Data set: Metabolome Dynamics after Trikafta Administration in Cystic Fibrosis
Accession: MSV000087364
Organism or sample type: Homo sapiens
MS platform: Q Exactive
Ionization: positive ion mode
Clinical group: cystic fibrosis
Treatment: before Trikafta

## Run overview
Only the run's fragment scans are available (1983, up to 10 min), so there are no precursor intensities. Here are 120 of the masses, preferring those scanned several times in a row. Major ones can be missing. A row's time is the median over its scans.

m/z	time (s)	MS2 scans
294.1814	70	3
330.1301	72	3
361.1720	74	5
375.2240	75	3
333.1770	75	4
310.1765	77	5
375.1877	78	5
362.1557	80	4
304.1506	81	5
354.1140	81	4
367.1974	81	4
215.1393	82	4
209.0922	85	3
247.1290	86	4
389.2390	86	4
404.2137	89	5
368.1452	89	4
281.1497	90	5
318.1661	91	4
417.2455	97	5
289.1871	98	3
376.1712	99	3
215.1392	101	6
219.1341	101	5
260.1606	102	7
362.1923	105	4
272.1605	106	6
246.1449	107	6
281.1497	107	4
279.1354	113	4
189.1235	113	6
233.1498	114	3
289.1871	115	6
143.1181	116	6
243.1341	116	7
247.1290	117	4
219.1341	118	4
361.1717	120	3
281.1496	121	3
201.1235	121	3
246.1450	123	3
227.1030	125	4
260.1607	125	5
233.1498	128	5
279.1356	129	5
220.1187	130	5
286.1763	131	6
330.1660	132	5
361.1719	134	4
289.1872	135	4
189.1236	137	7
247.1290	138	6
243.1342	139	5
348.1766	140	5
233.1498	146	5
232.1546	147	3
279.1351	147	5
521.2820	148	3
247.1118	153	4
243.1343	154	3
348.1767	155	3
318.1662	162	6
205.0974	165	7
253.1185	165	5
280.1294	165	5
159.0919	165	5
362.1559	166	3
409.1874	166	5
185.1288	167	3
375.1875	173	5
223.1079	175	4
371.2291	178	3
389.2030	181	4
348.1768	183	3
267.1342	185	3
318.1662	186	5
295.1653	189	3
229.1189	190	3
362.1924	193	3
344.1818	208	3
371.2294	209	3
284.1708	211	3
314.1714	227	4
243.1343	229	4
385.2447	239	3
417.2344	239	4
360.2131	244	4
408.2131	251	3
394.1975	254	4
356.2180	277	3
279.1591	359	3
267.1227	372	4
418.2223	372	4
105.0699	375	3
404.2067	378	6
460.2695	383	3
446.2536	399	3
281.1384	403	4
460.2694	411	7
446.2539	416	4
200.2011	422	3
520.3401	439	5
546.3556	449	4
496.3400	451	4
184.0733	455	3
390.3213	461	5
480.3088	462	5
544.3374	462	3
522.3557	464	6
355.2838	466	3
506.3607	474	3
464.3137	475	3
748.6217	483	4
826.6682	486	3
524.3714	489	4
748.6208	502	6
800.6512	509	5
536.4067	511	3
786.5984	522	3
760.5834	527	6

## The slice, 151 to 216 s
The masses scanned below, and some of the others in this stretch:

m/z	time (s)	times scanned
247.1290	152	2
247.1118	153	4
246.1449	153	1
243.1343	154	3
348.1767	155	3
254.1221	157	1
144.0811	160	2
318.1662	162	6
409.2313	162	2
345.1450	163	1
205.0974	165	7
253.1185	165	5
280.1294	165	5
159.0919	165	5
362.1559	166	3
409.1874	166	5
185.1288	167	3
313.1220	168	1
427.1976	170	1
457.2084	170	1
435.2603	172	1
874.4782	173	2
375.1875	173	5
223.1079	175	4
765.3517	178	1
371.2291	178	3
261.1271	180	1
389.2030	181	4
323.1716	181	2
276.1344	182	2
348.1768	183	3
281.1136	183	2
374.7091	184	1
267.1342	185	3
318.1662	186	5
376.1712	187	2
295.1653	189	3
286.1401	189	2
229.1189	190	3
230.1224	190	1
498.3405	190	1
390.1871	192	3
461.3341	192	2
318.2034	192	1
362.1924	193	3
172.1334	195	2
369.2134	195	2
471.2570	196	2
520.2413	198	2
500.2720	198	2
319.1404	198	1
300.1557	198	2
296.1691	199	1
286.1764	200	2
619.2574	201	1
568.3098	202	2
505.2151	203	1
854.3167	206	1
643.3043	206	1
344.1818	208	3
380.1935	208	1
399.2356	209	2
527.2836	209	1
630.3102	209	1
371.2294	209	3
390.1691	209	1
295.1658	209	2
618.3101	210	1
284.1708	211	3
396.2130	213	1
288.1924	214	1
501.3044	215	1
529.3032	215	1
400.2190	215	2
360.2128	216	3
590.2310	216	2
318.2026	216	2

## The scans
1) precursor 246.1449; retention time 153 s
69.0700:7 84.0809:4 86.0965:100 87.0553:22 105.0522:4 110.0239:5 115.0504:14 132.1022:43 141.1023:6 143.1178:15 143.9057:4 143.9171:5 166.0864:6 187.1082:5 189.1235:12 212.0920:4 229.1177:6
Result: Tentatively Gly-Gly-Leu, CC(C)CC(NC(=O)CNC(=O)CN)C(=O)O or a related isomer (C10H19N3O4, [M+H]+). Confidence 0.60.
Fragment ions:
- 69.0700 C5H9+
- 86.0965 C5H12N+
- 87.0553 C3H7N2O+
- 110.0239 C5H4NO2+
- 115.0504 C4H7N2O2+
- 132.1022 C6H14NO2+
- 141.1023 C7H13N2O+
- 143.1178 C7H15N2O+
- 166.0864 C9H12NO2+
- 187.1082 C8H15N2O3+ (loss of C2H5NO)
- 189.1235 C8H17N2O3+ (loss of C2H3NO)
- 229.1177 C10H17N2O4+ (loss of NH3)

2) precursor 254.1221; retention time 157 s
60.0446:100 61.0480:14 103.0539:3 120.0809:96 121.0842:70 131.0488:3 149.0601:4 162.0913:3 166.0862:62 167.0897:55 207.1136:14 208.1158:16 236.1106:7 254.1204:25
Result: [M+H]+ of C12H16N2O4; probably Ser-phe, NC(CO)C(=O)NC(Cc1ccccc1)C(=O)O or a near isomer. The selected precursor is its M+1 isotope peak. Confidence 0.75.

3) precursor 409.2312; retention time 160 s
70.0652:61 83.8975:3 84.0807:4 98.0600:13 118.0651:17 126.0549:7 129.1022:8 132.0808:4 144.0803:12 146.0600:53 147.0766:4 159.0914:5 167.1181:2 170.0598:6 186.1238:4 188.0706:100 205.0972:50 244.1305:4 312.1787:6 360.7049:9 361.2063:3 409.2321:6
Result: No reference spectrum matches. No formula scored well. Low-mass fragments fit 159.0914 C10H11N2+, 144.0803 C10H10N+, 129.1022 C6H13N2O+, 126.0549 C6H8NO2+, 118.0651 C8H8N+, 98.0600 C5H8NO+, 70.0652 C4H8N+. Often a marker: 70.0652 (proline immonium); isomers are possible.

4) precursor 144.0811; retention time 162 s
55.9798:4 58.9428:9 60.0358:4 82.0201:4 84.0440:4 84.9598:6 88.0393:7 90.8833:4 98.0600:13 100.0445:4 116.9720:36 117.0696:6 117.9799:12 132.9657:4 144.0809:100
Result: Ion formula probably C10H10N+. Possibly formed in the source.

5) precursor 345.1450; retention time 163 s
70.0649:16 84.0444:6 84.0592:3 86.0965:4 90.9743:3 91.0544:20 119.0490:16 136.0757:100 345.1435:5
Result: [M+H]+ of C18H20N2O5; probably Tyr-Tyr, NC(Cc1ccc(O)cc1)C(=O)NC(Cc1ccc(O)cc1)C(=O)O or a near isomer. Confidence 0.83. Likely class: Carboxylic acids and derivatives.
Fragment ions:
- 70.0649 C4H8N+
- 84.0444 C4H6NO+
- 91.0544 C7H7+
- 119.0490 C8H7O+
- 136.0757 C8H10NO+
- 345.1435 C18H21N2O5+ (precursor)

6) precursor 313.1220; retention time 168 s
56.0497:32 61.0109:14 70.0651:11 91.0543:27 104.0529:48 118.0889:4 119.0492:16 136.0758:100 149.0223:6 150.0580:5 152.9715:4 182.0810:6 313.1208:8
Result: Tentatively Tyr-Met, CSCCC(NC(=O)C(N)Cc1ccc(O)cc1)C(=O)O or a related isomer (C14H20N2O4S, [M+H]+). Confidence 0.70. Likely class: Carboxylic acids and derivatives.
Fragment ions:
- 56.0497 C3H6N+
- 61.0109 C2H5S+
- 70.0651 C4H8N+
- 91.0543 C7H7+
- 104.0529 C4H10NS+
- 119.0492 C8H7O+
- 136.0758 C8H10NO+
- 150.0580 C5H12NO2S+
- 182.0810 C9H12NO3+
- 313.1208 C14H21N2O4S+ (precursor)

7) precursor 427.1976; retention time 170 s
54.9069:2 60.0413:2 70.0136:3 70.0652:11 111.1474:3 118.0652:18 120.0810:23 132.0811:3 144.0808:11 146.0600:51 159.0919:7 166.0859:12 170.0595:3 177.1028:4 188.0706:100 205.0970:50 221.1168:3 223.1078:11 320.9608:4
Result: Ion formula probably C22H27N4O5+. This ion alone may not settle the call. Confidence 0.84.
Fragment ions:
- 70.0652 C4H8N+
- 118.0652 C8H8N+
- 120.0810 C8H10N+
- 144.0808 C10H10N+
- 146.0600 C9H8NO+
- 159.0919 C10H11N2+
- 166.0859 C9H12NO2+
- 188.0706 C11H10NO2+
- 205.0970 C11H13N2O2+
- 223.1078 C11H15N2O3+

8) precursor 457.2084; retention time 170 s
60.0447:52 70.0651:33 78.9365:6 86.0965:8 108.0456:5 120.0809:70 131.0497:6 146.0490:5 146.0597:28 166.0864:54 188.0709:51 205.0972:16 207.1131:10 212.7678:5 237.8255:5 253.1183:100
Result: C23H29N4O6+; most likely C23H28N4O6 as [M+H]+. No structure assigned. Confidence 0.86.
Fragment ions:
- 60.0447 C2H6NO+
- 70.0651 C4H8N+
- 86.0965 C5H12N+
- 120.0809 C8H10N+
- 131.0497 C9H7O+
- 146.0597 C9H8NO+
- 166.0864 C9H12NO2+
- 188.0709 C11H10NO2+
- 205.0972 C11H13N2O2+
- 207.1131 C11H15N2O2+
- 253.1183 C12H17N2O4+

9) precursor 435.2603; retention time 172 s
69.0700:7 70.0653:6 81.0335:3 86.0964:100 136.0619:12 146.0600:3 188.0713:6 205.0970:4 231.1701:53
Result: Ion formula probably C22H35N4O5+. This spectrum alone may not be enough to confirm it. Confidence 0.54.
Fragment ions:
- 69.0700 C5H9+
- 70.0653 C4H8N+
- 86.0964 C5H12N+
- 188.0713 C11H10NO2+
- 231.1701 C11H23N2O3+

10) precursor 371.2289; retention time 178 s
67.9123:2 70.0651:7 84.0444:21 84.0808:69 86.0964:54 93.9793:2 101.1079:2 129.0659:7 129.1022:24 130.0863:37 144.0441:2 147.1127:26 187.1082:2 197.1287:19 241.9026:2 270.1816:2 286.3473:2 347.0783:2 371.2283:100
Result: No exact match. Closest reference: PyroGlu-Pro-Lys, NCCCCC(NC(=O)C1CCCN1C(=O)C1CCC(=O)N1)C(=O)O ([M+H]+ 355.1976), shifted by +16.0313 (+CH4). (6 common, 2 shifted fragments) Formula C17H30N4O5, [M+H]+. The link is tentative.
Fragment ions:
- 70.0651 C4H8N+
- 84.0444 C4H6NO+
- 84.0808 C5H10N+
- 86.0964 C5H12N+
- 101.1079 C5H13N2+
- 129.1022 C6H13N2O+
- 130.0863 C6H12NO2+
- 147.1127 C6H15N2O2+
- 197.1287 C10H17N2O2+
- 371.2283 C17H31N4O5+ (precursor)

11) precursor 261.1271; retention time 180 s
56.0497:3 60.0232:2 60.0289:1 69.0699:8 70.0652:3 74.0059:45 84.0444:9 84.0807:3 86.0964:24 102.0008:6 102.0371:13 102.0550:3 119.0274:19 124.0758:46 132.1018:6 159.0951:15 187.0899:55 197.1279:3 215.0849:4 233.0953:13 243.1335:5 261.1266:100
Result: Ion formula probably C11H21N2O3S+. This spectrum alone may not be enough to confirm it. Confidence 0.67.
Fragment ions:
- 56.0497 C3H6N+
- 69.0699 C5H9+
- 70.0652 C4H8N+
- 74.0059 C2H4NS+
- 84.0444 C4H6NO+
- 84.0807 C5H10N+
- 86.0964 C5H12N+
- 102.0008 C3H4NOS+
- 102.0371 C4H8NS+
- 102.0550 C4H8NO2+
- 119.0274 C3H7N2OS+
- 124.0758 C7H10NO+
- 132.1018 C6H14NO2+
- 159.0951 C7H15N2S+
- 187.0899 C8H15N2OS+ (loss of C3H6O2)
- 197.1279 C10H17N2O2+ (loss of CH4OS)
- 215.0849 C9H15N2O2S+ (loss of C2H6O)
- 233.0953 C9H17N2O3S+ (loss of C2H4)
- 261.1266 C11H21N2O3S+ (precursor)

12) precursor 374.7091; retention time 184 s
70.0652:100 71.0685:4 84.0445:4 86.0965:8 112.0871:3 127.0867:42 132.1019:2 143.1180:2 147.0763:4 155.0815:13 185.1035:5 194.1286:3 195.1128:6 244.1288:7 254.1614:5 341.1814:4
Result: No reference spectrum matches. No formula scored well. Low-mass fragments fit 155.0815 C7H11N2O2+, 127.0867 C6H11N2O+, 86.0965 C5H12N+, 70.0652 C4H8N+. Often a marker: 70.0652 (proline immonium); isomers are possible.

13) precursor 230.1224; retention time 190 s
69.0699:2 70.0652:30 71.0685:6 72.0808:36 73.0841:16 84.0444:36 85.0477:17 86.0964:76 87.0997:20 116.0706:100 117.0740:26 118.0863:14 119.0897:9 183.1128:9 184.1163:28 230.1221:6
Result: C10H17N2O4+; most likely C10H16N2O4 as [M+H]+. No structure assigned. Confidence 0.82. Likely class: Carboxylic acids and derivatives. The selected precursor is its M+1 isotope peak.

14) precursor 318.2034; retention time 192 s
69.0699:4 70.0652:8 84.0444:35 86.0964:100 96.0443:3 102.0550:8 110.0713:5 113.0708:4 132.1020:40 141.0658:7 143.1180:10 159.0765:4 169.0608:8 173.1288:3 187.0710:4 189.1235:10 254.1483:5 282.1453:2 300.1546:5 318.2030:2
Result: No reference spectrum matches. No formula scored well. Low-mass fragments fit 143.1180 C7H15N2O+, 141.0658 C6H9N2O2+, 132.1020 C6H14NO2+, 110.0713 C5H8N3+, 102.0550 C4H8NO2+, 86.0964 C5H12N+, 84.0444 C4H6NO+, 70.0652 C4H8N+. Often a marker: 86.0964 (leucine or isoleucine immonium), 84.0444 (glutamate or glutamine fragment); isomers are possible.

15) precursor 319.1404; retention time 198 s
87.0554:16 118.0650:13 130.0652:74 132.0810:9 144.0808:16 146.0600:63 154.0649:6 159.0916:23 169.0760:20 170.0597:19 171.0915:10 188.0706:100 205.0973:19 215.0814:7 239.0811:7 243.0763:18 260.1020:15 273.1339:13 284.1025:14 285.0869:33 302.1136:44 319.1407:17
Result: [M+H]+ of C15H18N4O4; probably Asn-Trp, NC(=O)CC(N)C(=O)NC(Cc1c[nH]c2ccccc12)C(=O)O or a near isomer. Confidence 0.72. Likely class: Carboxylic acids and derivatives.
Fragment ions:
- 87.0554 C3H7N2O+
- 118.0650 C8H8N+
- 130.0652 C9H8N+
- 132.0810 C9H10N+
- 144.0808 C10H10N+
- 146.0600 C9H8NO+
- 154.0649 C11H8N+
- 159.0916 C10H11N2+
- 169.0760 C11H9N2+
- 170.0597 C11H8NO+
- 171.0915 C11H11N2+
- 188.0706 C11H10NO2+
- 205.0973 C11H13N2O2+
- 215.0814 C12H11N2O2+
- 239.0811 C14H11N2O2+
- 243.0763 C13H11N2O3+ (loss of C2H8N2O)
- 260.1020 C13H14N3O3+ (loss of C2H5NO)
- 273.1339 C14H17N4O2+ (loss of CH2O2)
- 284.1025 C15H14N3O3+ (loss of H2O + NH3)
- 302.1136 C15H16N3O4+ (loss of NH3)
- 319.1407 C15H19N4O4+ (precursor)

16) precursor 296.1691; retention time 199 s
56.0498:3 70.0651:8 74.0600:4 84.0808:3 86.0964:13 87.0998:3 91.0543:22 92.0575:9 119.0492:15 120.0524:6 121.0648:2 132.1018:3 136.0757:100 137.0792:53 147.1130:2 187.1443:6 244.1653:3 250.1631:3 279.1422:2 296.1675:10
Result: [M+H]+ of C15H22N2O4; probably H-Tyr-Leu-OH, CC(C)CC(NC(=O)C(N)Cc1ccc(O)cc1)C(=O)O or a near isomer. Confidence 0.88. Likely class: Carboxylic acids and derivatives. The selected precursor is its M+1 isotope peak.

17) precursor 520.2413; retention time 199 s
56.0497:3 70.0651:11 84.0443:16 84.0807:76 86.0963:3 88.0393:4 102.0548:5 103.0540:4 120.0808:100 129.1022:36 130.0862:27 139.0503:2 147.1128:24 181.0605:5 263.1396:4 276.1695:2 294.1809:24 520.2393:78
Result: Ion formula probably C24H34N5O8+. Confidence 0.54.
Fragment ions:
- 70.0651 C4H8N+
- 84.0443 C4H6NO+
- 84.0807 C5H10N+
- 88.0393 C3H6NO2+
- 102.0548 C4H8NO2+
- 120.0808 C8H10N+
- 129.1022 C6H13N2O+
- 130.0862 C6H12NO2+
- 147.1128 C6H15N2O2+
- 181.0605 C8H9N2O3+
- 294.1809 C15H24N3O3+
- 520.2393 C24H34N5O8+ (precursor)
Possible structures for C24H35N5O9 [M+H-H2O]+ (probability):
- NCCCCC(NC(=O)C(Cc1ccccc1)NC(=O)C(CC(=O)O)NC(=O)C(N)CCC(=O)O)C(=O)O (in silico): 0.18
- not listed: 0.82

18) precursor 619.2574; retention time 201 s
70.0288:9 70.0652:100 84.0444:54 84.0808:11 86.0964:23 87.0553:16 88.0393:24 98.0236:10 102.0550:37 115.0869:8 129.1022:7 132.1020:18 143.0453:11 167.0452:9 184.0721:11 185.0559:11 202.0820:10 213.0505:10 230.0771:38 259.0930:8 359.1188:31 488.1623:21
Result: Ion formula probably C24H39N6O13+. This ion alone may not settle the call. Confidence 0.59.
Fragment ions:
- 70.0288 C3H4NO+
- 70.0652 C4H8N+
- 84.0444 C4H6NO+
- 84.0808 C5H10N+
- 86.0964 C5H12N+
- 87.0553 C3H7N2O+
- 88.0393 C3H6NO2+
- 98.0236 C4H4NO2+
- 102.0550 C4H8NO2+
- 115.0869 C5H11N2O+
- 129.1022 C6H13N2O+
- 132.1020 C6H14NO2+
- 143.0453 C5H7N2O3+
- 167.0452 C7H7N2O3+
- 185.0559 C7H9N2O4+
- 202.0820 C7H12N3O4+
- 213.0505 C8H9N2O5+
- 230.0771 C8H12N3O5+
- 488.1623 C18H26N5O11+

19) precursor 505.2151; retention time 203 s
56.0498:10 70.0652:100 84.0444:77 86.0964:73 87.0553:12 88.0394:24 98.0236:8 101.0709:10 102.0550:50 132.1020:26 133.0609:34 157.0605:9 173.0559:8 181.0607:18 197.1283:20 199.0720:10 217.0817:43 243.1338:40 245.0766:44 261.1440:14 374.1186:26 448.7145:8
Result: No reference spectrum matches. No formula scored well. Low-mass fragments fit 173.0559 C6H9N2O4+, 157.0605 C6H9N2O3+, 132.1020 C6H14NO2+, 102.0550 C4H8NO2+, 101.0709 C4H9N2O+, 98.0236 C4H4NO2+, 88.0394 C3H6NO2+, 87.0553 C3H7N2O+, 86.0964 C5H12N+, 84.0444 C4H6NO+, 70.0652 C4H8N+, 56.0498 C3H6N+. Often a marker: 86.0964 (leucine or isoleucine immonium), 84.0444 (glutamate or glutamine fragment), 70.0652 (proline immonium); isomers are possible.

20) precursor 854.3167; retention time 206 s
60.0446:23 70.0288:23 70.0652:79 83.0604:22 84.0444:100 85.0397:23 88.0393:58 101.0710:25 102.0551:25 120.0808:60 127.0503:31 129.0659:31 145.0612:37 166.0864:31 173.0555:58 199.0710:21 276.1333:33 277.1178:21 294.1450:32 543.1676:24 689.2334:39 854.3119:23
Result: C34H48N9O17+; most likely C34H47N9O17 as [M+H]+. No structure assigned. Confidence 0.80.
Fragment ions:
- 60.0446 C2H6NO+
- 70.0288 C3H4NO+
- 70.0652 C4H8N+
- 83.0604 C4H7N2+
- 84.0444 C4H6NO+
- 85.0397 C3H5N2O+
- 88.0393 C3H6NO2+
- 101.0710 C4H9N2O+
- 102.0551 C4H8NO2+
- 120.0808 C8H10N+
- 127.0503 C5H7N2O2+
- 129.0659 C5H9N2O2+
- 145.0612 C5H9N2O3+
- 166.0864 C9H12NO2+
- 173.0555 C6H9N2O4+
- 199.0710 C8H11N2O4+
- 277.1178 C14H17N2O4+
- 294.1450 C14H20N3O4+
- 689.2334 C32H33N8O10+
- 854.3119 C34H48N9O17+ (precursor)

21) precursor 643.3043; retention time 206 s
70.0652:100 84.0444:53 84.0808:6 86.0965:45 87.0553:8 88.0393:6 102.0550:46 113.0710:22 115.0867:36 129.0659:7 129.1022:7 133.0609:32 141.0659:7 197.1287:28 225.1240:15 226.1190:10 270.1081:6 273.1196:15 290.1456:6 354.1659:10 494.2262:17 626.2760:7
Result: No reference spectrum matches. No formula scored well. Low-mass fragments fit 141.0659 C6H9N2O2+, 129.1022 C6H13N2O+, 129.0659 C5H9N2O2+, 115.0867 C5H11N2O+, 113.0710 C5H9N2O+, 102.0550 C4H8NO2+, 88.0393 C3H6NO2+, 87.0553 C3H7N2O+, 86.0965 C5H12N+, 84.0808 C5H10N+, 84.0444 C4H6NO+, 70.0652 C4H8N+. Often a marker: 86.0965 (leucine or isoleucine immonium), 84.0444 (glutamate or glutamine fragment), 70.0652 (proline immonium); isomers are possible.

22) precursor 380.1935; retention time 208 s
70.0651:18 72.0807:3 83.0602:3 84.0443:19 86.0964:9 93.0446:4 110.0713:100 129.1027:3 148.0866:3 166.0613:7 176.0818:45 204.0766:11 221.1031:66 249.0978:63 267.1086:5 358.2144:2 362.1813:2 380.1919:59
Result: C17H26N5O5+; most likely C17H25N5O5 as [M+H]+. No structure assigned. Confidence 0.71.
Fragment ions:
- 70.0651 C4H8N+
- 84.0443 C4H6NO+
- 86.0964 C5H12N+
- 110.0713 C5H8N3+
- 166.0613 C7H8N3O2+
- 176.0818 C9H10N3O+
- 204.0766 C10H10N3O2+
- 221.1031 C10H13N4O2+
- 249.0978 C11H13N4O3+
- 267.1086 C11H15N4O4+
- 380.1919 C17H26N5O5+ (precursor)

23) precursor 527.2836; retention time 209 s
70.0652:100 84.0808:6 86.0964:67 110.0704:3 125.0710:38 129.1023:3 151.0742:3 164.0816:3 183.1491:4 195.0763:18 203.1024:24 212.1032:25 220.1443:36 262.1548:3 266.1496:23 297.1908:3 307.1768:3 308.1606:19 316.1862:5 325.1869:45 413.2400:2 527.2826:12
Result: Ion formula probably C23H39N6O8+. Confidence 0.78.
Fragment ions:
- 70.0652 C4H8N+
- 84.0808 C5H10N+
- 86.0964 C5H12N+
- 125.0710 C6H9N2O+
- 195.0763 C9H11N2O3+
- 203.1024 C8H15N2O4+
- 212.1032 C9H14N3O3+
- 220.1443 C12H18N3O+
- 266.1496 C13H20N3O3+
- 308.1606 C15H22N3O4+
- 316.1862 C14H26N3O5+
- 527.2826 C23H39N6O8+ (precursor)

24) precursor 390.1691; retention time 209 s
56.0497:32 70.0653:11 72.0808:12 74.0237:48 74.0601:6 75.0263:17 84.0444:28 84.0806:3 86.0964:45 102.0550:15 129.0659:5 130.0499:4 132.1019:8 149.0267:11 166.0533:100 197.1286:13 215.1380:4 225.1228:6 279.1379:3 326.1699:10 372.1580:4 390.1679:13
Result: C16H28N3O6S+; most likely C16H27N3O6S as [M+H]+. No structure assigned. Confidence 0.72. Likely class: Polypeptides.
Fragment ions:
- 56.0497 C3H6N+
- 70.0653 C4H8N+
- 72.0808 C4H10N+
- 74.0237 C2H4NO2+
- 74.0601 C3H8NO+
- 84.0444 C4H6NO+
- 86.0964 C5H12N+
- 102.0550 C4H8NO2+
- 129.0659 C5H9N2O2+
- 130.0499 C5H8NO3+
- 132.1019 C6H14NO2+
- 149.0267 C5H9O3S+
- 166.0533 C5H12NO3S+
- 197.1286 C10H17N2O2+
- 225.1228 C11H17N2O3+
- 326.1699 C15H24N3O5+ (loss of CH4OS)
- 390.1679 C16H28N3O6S+ (precursor)
Possible structures for C16H27N3O6S [M+H]+ (probability):
- CCC(C)C(NC(=O)C1CCC(=O)N1)C(=O)NC(CCS(C)=O)C(=O)O (in silico): 0.11
- CC(C)CC(NC(=O)C1CCC(=O)N1)C(=O)NC(CCS(C)=O)C(=O)O (in silico): 0.03
- not listed: 0.86

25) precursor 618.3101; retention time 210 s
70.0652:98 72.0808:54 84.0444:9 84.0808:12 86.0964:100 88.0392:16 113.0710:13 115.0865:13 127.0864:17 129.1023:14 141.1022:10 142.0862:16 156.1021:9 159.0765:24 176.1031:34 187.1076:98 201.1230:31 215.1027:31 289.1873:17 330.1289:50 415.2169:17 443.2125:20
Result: C25H44N7O11+; most likely C25H43N7O11 as [M+H]+. No structure assigned. Confidence 0.88. Likely class: Carboxylic acids and derivatives.
Fragment ions:
- 70.0652 C4H8N+
- 72.0808 C4H10N+
- 84.0444 C4H6NO+
- 84.0808 C5H10N+
- 86.0964 C5H12N+
- 88.0392 C3H6NO2+
- 113.0710 C5H9N2O+
- 115.0865 C5H11N2O+
- 127.0864 C6H11N2O+
- 129.1023 C6H13N2O+
- 141.1022 C7H13N2O+
- 142.0862 C7H12NO2+
- 156.1021 C8H14NO2+
- 159.0765 C6H11N2O3+
- 176.1031 C6H14N3O3+
- 187.1076 C8H15N2O3+
- 201.1230 C9H17N2O3+
- 215.1027 C9H15N2O4+
- 289.1873 C12H25N4O4+
- 415.2169 C17H35O11+
Possible structures for C25H43N7O11 [M+H]+ (probability):
- CCC(C)C(NC(=O)C(CC(=O)O)NC(=O)C(NC(=O)C(N)CC(=O)O)C(C)C)C(=O)NC(CCCNC(N)=O)C(=O)O (in silico): 0.11
- not listed: 0.89

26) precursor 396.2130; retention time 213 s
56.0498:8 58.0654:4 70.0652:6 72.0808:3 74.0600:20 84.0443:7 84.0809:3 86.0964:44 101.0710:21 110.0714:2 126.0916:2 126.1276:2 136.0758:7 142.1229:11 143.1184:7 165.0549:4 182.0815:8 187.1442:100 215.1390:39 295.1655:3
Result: C19H30N3O6+; most likely C19H29N3O6 as [M+H]+. No structure assigned. Confidence 1.00. Likely class: Polypeptides.
Fragment ions:
- 56.0498 C3H6N+
- 70.0652 C4H8N+
- 74.0600 C3H8NO+
- 84.0443 C4H6NO+
- 86.0964 C5H12N+
- 101.0710 C4H9N2O+
- 136.0758 C8H10NO+
- 142.1229 C8H16NO+
- 143.1184 C7H15N2O+
- 182.0815 C9H12NO3+
- 187.1442 C9H19N2O2+
- 215.1390 C10H19N2O3+
Possible structures for C19H29N3O6 [M+H]+ (probability):
- Thr-Leu-Tyr, CC(C)CC(NC(=O)C(N)C(C)O)C(=O)NC(Cc1ccc(O)cc1)C(=O)O: 0.27
- Thr-Ile-Tyr, CCC(C)C(NC(=O)C(N)C(C)O)C(=O)NC(Cc1ccc(O)cc1)C(=O)O: 0.11
- not listed: 0.62

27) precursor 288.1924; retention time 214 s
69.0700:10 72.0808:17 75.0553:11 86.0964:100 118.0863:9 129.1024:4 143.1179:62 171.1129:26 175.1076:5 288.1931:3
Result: Tentatively Ile-Gly-Val, CCC(C)C(N)C(=O)NCC(=O)NC(C(=O)O)C(C)C or a related isomer (C13H25N3O4, [M+H]+). Confidence 0.55. Likely class: Polypeptides.
Fragment ions:
- 69.0700 C5H9+
- 72.0808 C4H10N+
- 75.0553 C2H7N2O+
- 86.0964 C5H12N+
- 118.0863 C5H12NO2+
- 129.1024 C6H13N2O+
- 143.1179 C7H15N2O+
- 171.1129 C8H15N2O2+
- 175.1076 C7H15N2O3+
- 288.1931 C13H26N3O4+ (precursor)

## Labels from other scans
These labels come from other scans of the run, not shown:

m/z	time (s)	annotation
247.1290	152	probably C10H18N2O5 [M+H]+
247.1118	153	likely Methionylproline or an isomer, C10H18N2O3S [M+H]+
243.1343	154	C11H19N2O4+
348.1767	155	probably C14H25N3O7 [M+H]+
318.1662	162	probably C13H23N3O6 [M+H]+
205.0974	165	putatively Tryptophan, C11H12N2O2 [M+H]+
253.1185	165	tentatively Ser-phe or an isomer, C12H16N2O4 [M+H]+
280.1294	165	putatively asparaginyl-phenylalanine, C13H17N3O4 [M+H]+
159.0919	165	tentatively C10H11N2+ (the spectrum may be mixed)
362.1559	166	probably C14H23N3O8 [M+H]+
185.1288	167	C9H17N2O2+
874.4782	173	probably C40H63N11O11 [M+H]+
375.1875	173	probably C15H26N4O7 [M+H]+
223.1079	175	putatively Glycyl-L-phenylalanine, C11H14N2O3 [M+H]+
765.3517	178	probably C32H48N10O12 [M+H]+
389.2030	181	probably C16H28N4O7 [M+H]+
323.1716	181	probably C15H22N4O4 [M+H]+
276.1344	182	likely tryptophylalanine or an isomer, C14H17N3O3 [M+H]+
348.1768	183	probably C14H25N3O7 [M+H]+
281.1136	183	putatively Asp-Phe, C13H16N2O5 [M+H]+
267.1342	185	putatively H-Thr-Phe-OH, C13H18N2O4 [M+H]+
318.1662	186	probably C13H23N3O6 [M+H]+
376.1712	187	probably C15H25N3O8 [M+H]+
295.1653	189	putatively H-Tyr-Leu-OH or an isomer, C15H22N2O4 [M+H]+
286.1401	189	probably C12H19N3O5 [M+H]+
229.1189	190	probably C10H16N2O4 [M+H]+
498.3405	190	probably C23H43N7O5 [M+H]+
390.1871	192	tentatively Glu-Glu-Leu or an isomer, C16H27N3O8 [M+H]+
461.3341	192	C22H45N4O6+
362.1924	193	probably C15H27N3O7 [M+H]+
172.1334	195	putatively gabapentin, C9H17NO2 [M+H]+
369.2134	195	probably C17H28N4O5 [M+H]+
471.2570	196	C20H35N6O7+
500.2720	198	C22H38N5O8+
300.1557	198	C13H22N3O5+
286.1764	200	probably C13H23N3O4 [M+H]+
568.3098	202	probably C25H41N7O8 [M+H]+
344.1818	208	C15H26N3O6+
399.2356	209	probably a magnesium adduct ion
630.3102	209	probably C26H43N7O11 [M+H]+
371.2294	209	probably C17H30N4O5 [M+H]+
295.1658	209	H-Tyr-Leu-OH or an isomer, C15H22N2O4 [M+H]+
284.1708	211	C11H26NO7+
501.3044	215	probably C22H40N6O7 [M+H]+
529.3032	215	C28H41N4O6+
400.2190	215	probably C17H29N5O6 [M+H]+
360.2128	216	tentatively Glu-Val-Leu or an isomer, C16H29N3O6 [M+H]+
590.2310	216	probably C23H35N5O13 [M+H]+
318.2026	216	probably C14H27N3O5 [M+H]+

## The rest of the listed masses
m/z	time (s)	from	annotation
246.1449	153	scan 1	tentatively Gly-Gly-Leu or an isomer, C10H19N3O4 [M+H]+
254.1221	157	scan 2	perhaps an isotope peak of C12H17N2O4+
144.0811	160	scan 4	tentatively C10H10N+
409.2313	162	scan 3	unknown
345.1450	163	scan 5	likely Tyr-Tyr or an isomer, C18H20N2O5 [M+H]+
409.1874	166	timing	probably [2M+H]+ of the molecule that gives 205.0974 (putatively Tryptophan)
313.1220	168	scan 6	tentatively Tyr-Met or an isomer, C14H20N2O4S [M+H]+
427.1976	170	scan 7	tentatively C22H27N4O5+
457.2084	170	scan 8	probably C23H28N4O6 [M+H]+
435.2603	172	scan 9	tentatively C22H35N4O5+
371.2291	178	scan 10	probably C17H30N4O5 [M+H]+
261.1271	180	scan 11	tentatively C11H21N2O3S+
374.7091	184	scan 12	unknown
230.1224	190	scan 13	perhaps an isotope peak of C10H17N2O4+
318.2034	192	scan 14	unknown
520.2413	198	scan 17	tentatively C24H34N5O8+
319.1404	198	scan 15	likely Asn-Trp or an isomer, C15H18N4O4 [M+H]+
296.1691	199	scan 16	perhaps an isotope peak of C15H23N2O4+
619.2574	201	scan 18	tentatively C24H39N6O13+
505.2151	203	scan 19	unknown
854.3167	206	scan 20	probably C34H47N9O17 [M+H]+
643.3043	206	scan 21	unknown
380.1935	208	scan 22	probably C17H25N5O5 [M+H]+
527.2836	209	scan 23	tentatively C23H39N6O8+
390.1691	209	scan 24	probably C16H27N3O6S [M+H]+
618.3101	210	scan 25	probably C25H43N7O11 [M+H]+
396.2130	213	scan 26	probably C19H29N3O6 [M+H]+
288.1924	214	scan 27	tentatively Ile-Gly-Val or an isomer, C13H25N3O4 [M+H]+

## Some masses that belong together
- At 165 s, 2 masses probably come from one molecule, putatively Tryptophan (C11H12N2O2): 205.0974 [M+H]+ and 409.1874 [2M+H]+.